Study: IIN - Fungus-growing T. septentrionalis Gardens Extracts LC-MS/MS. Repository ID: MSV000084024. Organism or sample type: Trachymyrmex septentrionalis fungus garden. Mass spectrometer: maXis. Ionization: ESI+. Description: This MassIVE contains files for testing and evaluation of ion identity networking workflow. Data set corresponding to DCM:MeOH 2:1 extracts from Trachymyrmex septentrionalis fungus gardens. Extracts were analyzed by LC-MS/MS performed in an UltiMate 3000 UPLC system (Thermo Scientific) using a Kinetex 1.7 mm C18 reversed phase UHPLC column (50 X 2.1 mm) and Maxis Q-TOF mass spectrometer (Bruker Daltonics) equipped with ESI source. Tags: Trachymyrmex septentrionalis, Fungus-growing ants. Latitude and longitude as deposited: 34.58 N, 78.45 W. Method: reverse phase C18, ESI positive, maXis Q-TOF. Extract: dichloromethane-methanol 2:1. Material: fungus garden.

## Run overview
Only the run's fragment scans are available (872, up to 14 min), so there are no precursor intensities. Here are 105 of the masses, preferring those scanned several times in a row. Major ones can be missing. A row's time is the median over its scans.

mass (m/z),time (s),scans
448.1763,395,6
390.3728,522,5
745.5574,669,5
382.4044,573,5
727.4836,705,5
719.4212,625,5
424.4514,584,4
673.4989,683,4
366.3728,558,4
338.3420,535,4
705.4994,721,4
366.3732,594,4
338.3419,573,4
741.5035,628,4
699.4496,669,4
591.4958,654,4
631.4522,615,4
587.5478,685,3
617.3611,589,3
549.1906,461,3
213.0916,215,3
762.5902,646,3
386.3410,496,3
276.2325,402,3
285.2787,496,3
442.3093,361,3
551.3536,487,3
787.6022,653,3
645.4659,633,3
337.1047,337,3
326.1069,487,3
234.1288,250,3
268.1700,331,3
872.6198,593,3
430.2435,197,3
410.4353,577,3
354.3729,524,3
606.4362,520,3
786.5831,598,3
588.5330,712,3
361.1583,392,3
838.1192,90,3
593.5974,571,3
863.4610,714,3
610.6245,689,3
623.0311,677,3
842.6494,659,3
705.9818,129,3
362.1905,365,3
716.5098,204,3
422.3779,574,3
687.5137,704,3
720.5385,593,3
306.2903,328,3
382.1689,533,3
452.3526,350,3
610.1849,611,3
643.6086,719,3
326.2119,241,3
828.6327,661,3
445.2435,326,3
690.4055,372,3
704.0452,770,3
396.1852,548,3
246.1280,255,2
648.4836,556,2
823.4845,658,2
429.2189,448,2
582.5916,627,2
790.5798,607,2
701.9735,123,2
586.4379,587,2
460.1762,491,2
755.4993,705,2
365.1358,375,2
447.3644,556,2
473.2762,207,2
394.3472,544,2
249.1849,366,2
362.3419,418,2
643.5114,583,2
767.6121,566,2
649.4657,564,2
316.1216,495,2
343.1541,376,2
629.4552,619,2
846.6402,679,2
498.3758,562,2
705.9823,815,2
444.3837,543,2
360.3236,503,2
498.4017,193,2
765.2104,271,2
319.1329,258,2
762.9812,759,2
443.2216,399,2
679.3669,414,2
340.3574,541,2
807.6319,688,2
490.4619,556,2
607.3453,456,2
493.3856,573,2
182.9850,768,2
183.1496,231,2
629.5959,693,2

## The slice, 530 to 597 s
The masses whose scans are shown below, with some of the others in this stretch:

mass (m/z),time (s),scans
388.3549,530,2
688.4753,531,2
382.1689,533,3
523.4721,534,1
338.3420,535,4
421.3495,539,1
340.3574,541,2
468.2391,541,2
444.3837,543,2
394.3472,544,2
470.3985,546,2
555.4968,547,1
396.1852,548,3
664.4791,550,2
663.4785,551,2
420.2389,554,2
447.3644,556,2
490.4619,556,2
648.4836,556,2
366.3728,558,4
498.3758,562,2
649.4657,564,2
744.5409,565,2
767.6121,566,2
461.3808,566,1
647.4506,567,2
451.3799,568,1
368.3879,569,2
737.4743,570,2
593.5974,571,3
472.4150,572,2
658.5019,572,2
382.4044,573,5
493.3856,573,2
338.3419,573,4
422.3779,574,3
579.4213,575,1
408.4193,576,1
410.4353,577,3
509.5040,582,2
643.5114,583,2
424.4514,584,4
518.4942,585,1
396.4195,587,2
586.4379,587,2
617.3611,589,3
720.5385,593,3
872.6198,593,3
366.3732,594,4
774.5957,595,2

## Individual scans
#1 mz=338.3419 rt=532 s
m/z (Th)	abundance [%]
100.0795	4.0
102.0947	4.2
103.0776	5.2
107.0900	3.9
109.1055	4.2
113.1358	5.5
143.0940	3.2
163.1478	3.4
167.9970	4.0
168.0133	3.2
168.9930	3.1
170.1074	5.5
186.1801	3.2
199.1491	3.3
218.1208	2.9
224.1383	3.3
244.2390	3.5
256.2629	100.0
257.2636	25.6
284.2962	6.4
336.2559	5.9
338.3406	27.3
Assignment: Ion C22H44NO+, likely [M+H]+ of C22H43NO; structure open.
Peak formulas, by exact mass: m/z 338.3406 C22H44NO+ precursor; m/z 284.2962 C18H38NO+; m/z 256.2629 C16H34NO+

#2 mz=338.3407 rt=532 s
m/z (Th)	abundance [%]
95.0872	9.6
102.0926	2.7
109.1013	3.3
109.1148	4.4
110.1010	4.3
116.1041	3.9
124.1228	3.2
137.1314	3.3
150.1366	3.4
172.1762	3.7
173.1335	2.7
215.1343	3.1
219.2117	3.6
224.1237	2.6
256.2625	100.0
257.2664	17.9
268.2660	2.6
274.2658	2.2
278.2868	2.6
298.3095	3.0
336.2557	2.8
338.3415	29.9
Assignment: Tentatively N-cyclohexylhexadecanamide, CCCCCCCCCCCCCCCC(=O)NC1CCCCC1 or a related isomer (C22H43NO, [M+H]+). This scan alone may not settle the call.
Peak formulas, by exact mass: m/z 338.3415 C22H44NO+ precursor; m/z 256.2625 C16H34NO+

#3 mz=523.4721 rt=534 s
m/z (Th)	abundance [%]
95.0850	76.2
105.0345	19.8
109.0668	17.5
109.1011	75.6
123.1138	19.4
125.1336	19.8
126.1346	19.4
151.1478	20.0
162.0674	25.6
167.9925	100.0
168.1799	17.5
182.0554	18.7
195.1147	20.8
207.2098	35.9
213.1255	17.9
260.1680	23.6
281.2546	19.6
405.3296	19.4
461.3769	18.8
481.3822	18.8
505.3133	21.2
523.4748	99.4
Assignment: Low-mass fragments fit 151.1478 C11H19+, 125.1336 C9H17+, 109.1011 C8H13+. No formula scored well. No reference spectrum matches.

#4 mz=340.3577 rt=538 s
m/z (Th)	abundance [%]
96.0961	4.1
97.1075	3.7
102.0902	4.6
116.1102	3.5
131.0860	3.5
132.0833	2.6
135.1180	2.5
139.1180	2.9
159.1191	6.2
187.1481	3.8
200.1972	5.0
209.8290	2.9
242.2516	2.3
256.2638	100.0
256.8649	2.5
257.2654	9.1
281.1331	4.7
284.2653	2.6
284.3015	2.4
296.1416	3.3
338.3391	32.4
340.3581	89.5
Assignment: Ion C22H46NO+, likely [M+H]+ of C22H45NO; structure open. This scan alone may not settle the call.
Peak formulas, by exact mass: m/z 340.3581 C22H46NO+ precursor; m/z 256.2638 C16H34NO+; m/z 102.0902 C5H12NO+
Ranked candidates for C22H45NO [M+H]+: 0.37 N-hexylhexadecanamide, CCCCCCCCCCCCCCCC(=O)NCCCCCC; 0.63 something else

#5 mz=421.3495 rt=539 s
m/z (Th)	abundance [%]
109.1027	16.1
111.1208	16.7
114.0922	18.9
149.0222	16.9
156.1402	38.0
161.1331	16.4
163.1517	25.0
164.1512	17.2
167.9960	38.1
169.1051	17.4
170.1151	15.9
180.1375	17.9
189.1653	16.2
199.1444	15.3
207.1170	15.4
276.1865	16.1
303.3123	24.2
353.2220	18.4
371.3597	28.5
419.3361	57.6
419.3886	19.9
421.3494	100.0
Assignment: Low-mass fragments fit 161.1331 C12H17+, 114.0922 C6H12NO+. No formula scored well. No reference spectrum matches.

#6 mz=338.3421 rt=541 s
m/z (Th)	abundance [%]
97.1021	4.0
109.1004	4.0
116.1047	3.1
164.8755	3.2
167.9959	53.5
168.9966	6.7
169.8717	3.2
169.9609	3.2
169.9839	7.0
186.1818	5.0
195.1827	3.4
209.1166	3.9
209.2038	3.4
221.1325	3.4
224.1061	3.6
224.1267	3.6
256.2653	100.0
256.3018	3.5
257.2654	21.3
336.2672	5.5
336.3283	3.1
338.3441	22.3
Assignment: Tentative composition C22H44NO+.
Peak formulas, by exact mass: m/z 338.3441 C22H44NO+ precursor; m/z 256.2653 C16H34NO+; m/z 109.1004 C8H13+; m/z 97.1021 C7H13+

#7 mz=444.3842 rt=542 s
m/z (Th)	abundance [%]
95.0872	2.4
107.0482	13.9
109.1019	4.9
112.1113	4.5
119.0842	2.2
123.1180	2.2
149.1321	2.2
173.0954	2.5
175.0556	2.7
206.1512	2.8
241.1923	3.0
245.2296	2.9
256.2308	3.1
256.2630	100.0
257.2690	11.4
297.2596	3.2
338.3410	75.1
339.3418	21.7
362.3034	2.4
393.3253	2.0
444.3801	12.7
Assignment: Candidate ion formulas, none certain: C29H50NO2+ 0.76. If right, neutral C29H49NO2, [M+H]+. Under C29H50NO2+: fragments: 338.3410 C22H44NO+, 256.2630 C16H34NO+, 112.1113 C7H14N+, 109.1019 C8H13+, 107.0482 C7H7O+. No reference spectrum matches.

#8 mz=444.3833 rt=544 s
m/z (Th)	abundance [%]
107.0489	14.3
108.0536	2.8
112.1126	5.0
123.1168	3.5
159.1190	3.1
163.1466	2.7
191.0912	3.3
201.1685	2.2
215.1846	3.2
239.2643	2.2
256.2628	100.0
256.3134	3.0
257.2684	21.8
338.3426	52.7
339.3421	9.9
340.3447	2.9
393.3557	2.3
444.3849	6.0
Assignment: Candidate ion formulas, none certain: C29H50NO2+ 0.84. If right, neutral C29H49NO2, [M+H]+. Under C29H50NO2+: assigned ions: 338.3426 C22H44NO+, 256.2628 C16H34NO+, 112.1126 C7H14N+, 107.0489 C7H7O+. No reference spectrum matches.

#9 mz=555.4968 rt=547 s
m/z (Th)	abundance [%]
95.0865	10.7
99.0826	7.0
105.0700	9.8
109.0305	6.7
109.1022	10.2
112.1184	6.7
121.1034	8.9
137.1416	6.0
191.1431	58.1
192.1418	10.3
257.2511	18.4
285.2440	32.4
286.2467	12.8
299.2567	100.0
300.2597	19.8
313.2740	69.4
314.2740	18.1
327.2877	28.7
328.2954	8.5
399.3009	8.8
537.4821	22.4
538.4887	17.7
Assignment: Ion C34H67O5+, likely [M+H]+ of C34H66O5; structure open. Likely class: Glycerolipids.
Peak formulas, by exact mass: m/z 327.2877 C20H39O3+; m/z 313.2740 C19H37O3+; m/z 299.2567 C18H35O3+; m/z 285.2440 C17H33O3+; m/z 191.1431 C13H19O+; m/z 109.1022 C8H13+; m/z 105.0700 C8H9+; m/z 95.0865 C7H11+

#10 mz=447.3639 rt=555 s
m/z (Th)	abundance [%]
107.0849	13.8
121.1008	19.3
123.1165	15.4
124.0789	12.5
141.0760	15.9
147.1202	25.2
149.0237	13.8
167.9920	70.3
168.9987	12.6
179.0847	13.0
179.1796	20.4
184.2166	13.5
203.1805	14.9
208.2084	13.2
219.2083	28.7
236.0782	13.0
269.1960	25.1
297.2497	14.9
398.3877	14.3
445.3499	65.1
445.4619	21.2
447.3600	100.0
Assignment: Low-mass fragments fit 141.0760 C5H9N4O+, 123.1165 C9H15+, 121.1008 C9H13+. No formula scored well. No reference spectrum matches.

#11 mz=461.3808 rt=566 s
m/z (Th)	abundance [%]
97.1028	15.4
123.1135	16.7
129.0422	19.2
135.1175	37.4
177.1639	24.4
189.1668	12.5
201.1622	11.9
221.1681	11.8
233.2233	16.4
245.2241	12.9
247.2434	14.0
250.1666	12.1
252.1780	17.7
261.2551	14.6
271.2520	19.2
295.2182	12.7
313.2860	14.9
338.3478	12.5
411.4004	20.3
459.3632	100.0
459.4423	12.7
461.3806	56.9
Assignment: Tentative composition C30H53OS+.

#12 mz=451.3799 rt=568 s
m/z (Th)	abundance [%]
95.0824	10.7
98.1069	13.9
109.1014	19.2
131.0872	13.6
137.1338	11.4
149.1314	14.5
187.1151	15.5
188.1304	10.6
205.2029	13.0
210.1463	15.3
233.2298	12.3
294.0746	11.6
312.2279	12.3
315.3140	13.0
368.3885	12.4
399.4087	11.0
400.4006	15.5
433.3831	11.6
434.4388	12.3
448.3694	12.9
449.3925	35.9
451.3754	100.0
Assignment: Low-mass fragments fit 109.1014 C8H13+. No formula scored well. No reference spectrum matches.

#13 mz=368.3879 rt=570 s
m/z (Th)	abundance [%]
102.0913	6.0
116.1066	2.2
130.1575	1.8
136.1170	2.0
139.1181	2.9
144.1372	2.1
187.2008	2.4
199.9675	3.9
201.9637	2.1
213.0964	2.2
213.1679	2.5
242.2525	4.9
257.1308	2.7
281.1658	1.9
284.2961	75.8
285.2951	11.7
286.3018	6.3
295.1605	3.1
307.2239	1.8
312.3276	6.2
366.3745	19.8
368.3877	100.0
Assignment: Ion C24H50NO+, likely [M+H]+ of C24H49NO; structure open.
Peak formulas, by exact mass: m/z 368.3877 C24H50NO+ precursor; m/z 312.3276 C20H42NO+; m/z 284.2961 C18H38NO+; m/z 102.0913 C5H12NO+
Ranked candidates for C24H49NO [M+H]+: 0.20 N-hexyloctadecanamide, CCCCCCCCCCCCCCCCCC(=O)NCCCCCC; 0.80 something else

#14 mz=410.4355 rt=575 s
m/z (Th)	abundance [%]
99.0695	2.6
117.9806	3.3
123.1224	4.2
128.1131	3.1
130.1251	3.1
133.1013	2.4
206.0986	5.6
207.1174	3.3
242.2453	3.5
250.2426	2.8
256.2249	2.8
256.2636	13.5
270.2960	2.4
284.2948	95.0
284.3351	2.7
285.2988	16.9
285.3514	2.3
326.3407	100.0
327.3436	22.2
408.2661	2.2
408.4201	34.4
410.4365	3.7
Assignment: Ion C27H56NO+, likely [M+H]+ of C27H55NO; structure open. Likely class: Fatty Acyls.
Peak formulas, by exact mass: m/z 410.4365 C27H56NO+ precursor; m/z 326.3407 C21H44NO+; m/z 284.2948 C18H38NO+; m/z 256.2636 C16H34NO+
Ranked candidates for C27H55NO [M+H]+: 0.13 N-nonyloctadecanamide, CCCCCCCCCCCCCCCCCC(=O)NCCCCCCCCC; 0.04 N-(7-methyloctyl)octadecanamide, CCCCCCCCCCCCCCCCCC(=O)NCCCCCCC(C)C; 0.83 something else

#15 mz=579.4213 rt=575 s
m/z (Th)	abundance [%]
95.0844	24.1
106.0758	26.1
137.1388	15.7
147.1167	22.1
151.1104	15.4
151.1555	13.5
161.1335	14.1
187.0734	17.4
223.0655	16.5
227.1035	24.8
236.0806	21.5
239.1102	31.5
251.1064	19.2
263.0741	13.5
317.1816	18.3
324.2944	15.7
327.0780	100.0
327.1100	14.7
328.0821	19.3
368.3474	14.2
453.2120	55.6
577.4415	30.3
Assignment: Low-mass fragments fit 161.1335 C12H17+, 147.1167 C11H15+. No formula scored well. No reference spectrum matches.

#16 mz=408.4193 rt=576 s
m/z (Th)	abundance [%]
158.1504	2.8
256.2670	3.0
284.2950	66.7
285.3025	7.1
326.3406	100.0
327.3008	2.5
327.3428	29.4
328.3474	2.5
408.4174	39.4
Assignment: Ion C27H54NO+, likely [M+H]+ of C27H53NO; structure open. Likely class: Fatty Acyls.
Peak formulas, by exact mass: m/z 408.4174 C27H54NO+ precursor; m/z 326.3406 C21H44NO+; m/z 284.2950 C18H38NO+

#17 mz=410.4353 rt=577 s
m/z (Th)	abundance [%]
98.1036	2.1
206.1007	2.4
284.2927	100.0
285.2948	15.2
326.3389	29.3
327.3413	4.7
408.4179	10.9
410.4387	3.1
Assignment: Ion C27H56NO+, likely [M+H]+ of C27H55NO; structure open. Likely class: Fatty Acyls.
Peak formulas, by exact mass: m/z 410.4387 C27H56NO+ precursor; m/z 326.3389 C21H44NO+; m/z 284.2927 C18H38NO+
Ranked candidates for C27H55NO [M+H]+: 0.13 N-nonyloctadecanamide, CCCCCCCCCCCCCCCCCC(=O)NCCCCCCCCC; 0.04 N-(7-methyloctyl)octadecanamide, CCCCCCCCCCCCCCCCCC(=O)NCCCCCCC(C)C; 0.83 something else

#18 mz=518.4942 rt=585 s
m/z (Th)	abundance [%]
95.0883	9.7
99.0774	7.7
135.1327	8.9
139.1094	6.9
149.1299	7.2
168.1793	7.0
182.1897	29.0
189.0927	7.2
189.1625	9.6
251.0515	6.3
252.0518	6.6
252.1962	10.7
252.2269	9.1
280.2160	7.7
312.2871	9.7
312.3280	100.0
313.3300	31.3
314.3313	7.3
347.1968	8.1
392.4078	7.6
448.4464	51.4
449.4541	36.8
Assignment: Ion C34H64NO2+, likely [M+H-H2O]+ of C34H65NO3; structure open. This scan alone may not settle the call.
Peak formulas, by exact mass: m/z 312.3280 C20H42NO+; m/z 312.2871 C19H38NO2+; m/z 252.1962 C15H26NO2+; m/z 189.1625 C14H21+; m/z 182.1897 C12H24N+

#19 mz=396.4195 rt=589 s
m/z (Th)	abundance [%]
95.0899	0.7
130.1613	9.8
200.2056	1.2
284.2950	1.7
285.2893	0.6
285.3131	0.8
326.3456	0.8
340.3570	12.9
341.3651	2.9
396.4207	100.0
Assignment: Ion C26H54NO+, likely [M+H]+ of C26H53NO; structure open. Likely class: Fatty Acyls.
Peak formulas, by exact mass: m/z 396.4207 C26H54NO+ precursor; m/z 340.3570 C22H46NO+; m/z 285.3131 C19H41O+; m/z 284.2950 C18H38NO+
Ranked candidates for C26H53NO [M+H]+: 0.24 N,N-dibutyloctadecanamide, CCCCCCCCCCCCCCCCCC(=O)N(CCCC)CCCC; 0.21 N,N-bis(2-methylpropyl)octadecanamide, CCCCCCCCCCCCCCCCCC(=O)N(CC(C)C)CC(C)C; 0.04 N,N-di(butan-2-yl)octadecanamide, CCCCCCCCCCCCCCCCCC(=O)N(C(C)CC)C(C)CC; 0.51 something else

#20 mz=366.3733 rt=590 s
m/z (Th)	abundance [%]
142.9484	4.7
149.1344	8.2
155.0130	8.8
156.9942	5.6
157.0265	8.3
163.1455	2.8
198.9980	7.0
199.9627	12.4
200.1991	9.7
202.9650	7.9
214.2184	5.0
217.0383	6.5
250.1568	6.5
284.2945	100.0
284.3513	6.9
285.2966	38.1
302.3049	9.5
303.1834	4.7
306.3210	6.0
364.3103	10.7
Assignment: Likely N-cyclohexyloctadecanamide, CCCCCCCCCCCCCCCCCC(=O)NC1CCCCC1 or a close isomer (C24H47NO, [M+H]+). This scan alone may not settle the call.
Peak formulas, by exact mass: m/z 284.2945 C18H38NO+; m/z 200.1991 C12H26NO+

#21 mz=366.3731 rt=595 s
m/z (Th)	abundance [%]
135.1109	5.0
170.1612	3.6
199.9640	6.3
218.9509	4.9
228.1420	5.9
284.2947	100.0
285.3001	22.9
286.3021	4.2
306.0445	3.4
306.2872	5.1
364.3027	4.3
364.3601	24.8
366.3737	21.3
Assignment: Tentatively N-cyclohexyloctadecanamide, CCCCCCCCCCCCCCCCCC(=O)NC1CCCCC1 or a related isomer (C24H47NO, [M+H]+).
Peak formulas, by exact mass: m/z 366.3737 C24H48NO+ precursor; m/z 284.2947 C18H38NO+

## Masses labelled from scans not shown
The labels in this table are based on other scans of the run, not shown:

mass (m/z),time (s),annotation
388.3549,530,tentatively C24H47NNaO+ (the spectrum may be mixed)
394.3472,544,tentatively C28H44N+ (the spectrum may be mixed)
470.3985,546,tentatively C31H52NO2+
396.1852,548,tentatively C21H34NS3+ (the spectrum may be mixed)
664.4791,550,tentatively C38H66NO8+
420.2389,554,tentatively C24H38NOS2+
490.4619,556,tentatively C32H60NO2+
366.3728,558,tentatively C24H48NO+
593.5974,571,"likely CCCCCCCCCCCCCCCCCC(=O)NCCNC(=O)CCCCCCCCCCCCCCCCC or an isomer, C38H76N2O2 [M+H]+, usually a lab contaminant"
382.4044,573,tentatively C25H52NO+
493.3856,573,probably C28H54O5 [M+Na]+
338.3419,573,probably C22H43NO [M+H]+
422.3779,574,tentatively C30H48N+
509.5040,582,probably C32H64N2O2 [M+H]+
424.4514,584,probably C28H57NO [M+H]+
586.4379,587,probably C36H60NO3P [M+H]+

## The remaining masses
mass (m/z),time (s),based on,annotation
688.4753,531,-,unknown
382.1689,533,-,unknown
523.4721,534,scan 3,unknown
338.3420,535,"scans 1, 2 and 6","tentatively N-cyclohexylhexadecanamide or an isomer, C22H43NO [M+H]+, usually a lab contaminant"
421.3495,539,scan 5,unknown
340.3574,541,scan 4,probably C22H45NO [M+H]+
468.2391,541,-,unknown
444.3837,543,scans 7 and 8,unknown
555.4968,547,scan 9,probably C34H66O5 [M+H]+
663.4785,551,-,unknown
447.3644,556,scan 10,unknown
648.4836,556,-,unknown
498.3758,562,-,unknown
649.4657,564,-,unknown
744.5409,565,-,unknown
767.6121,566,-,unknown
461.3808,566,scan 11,tentatively C30H53OS+
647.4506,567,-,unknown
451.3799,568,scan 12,unknown
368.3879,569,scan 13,probably C24H49NO [M+H]+
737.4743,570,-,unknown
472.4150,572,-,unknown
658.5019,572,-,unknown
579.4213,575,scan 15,unknown
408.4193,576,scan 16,probably C27H53NO [M+H]+
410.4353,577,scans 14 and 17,probably C27H55NO [M+H]+
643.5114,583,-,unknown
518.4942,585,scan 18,probably C34H65NO3 [M+H-H2O]+
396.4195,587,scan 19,probably C26H53NO [M+H]+
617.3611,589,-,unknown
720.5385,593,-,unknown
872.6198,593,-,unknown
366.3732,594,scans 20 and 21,"likely N-cyclohexyloctadecanamide or an isomer, C24H47NO [M+H]+, usually a lab contaminant"
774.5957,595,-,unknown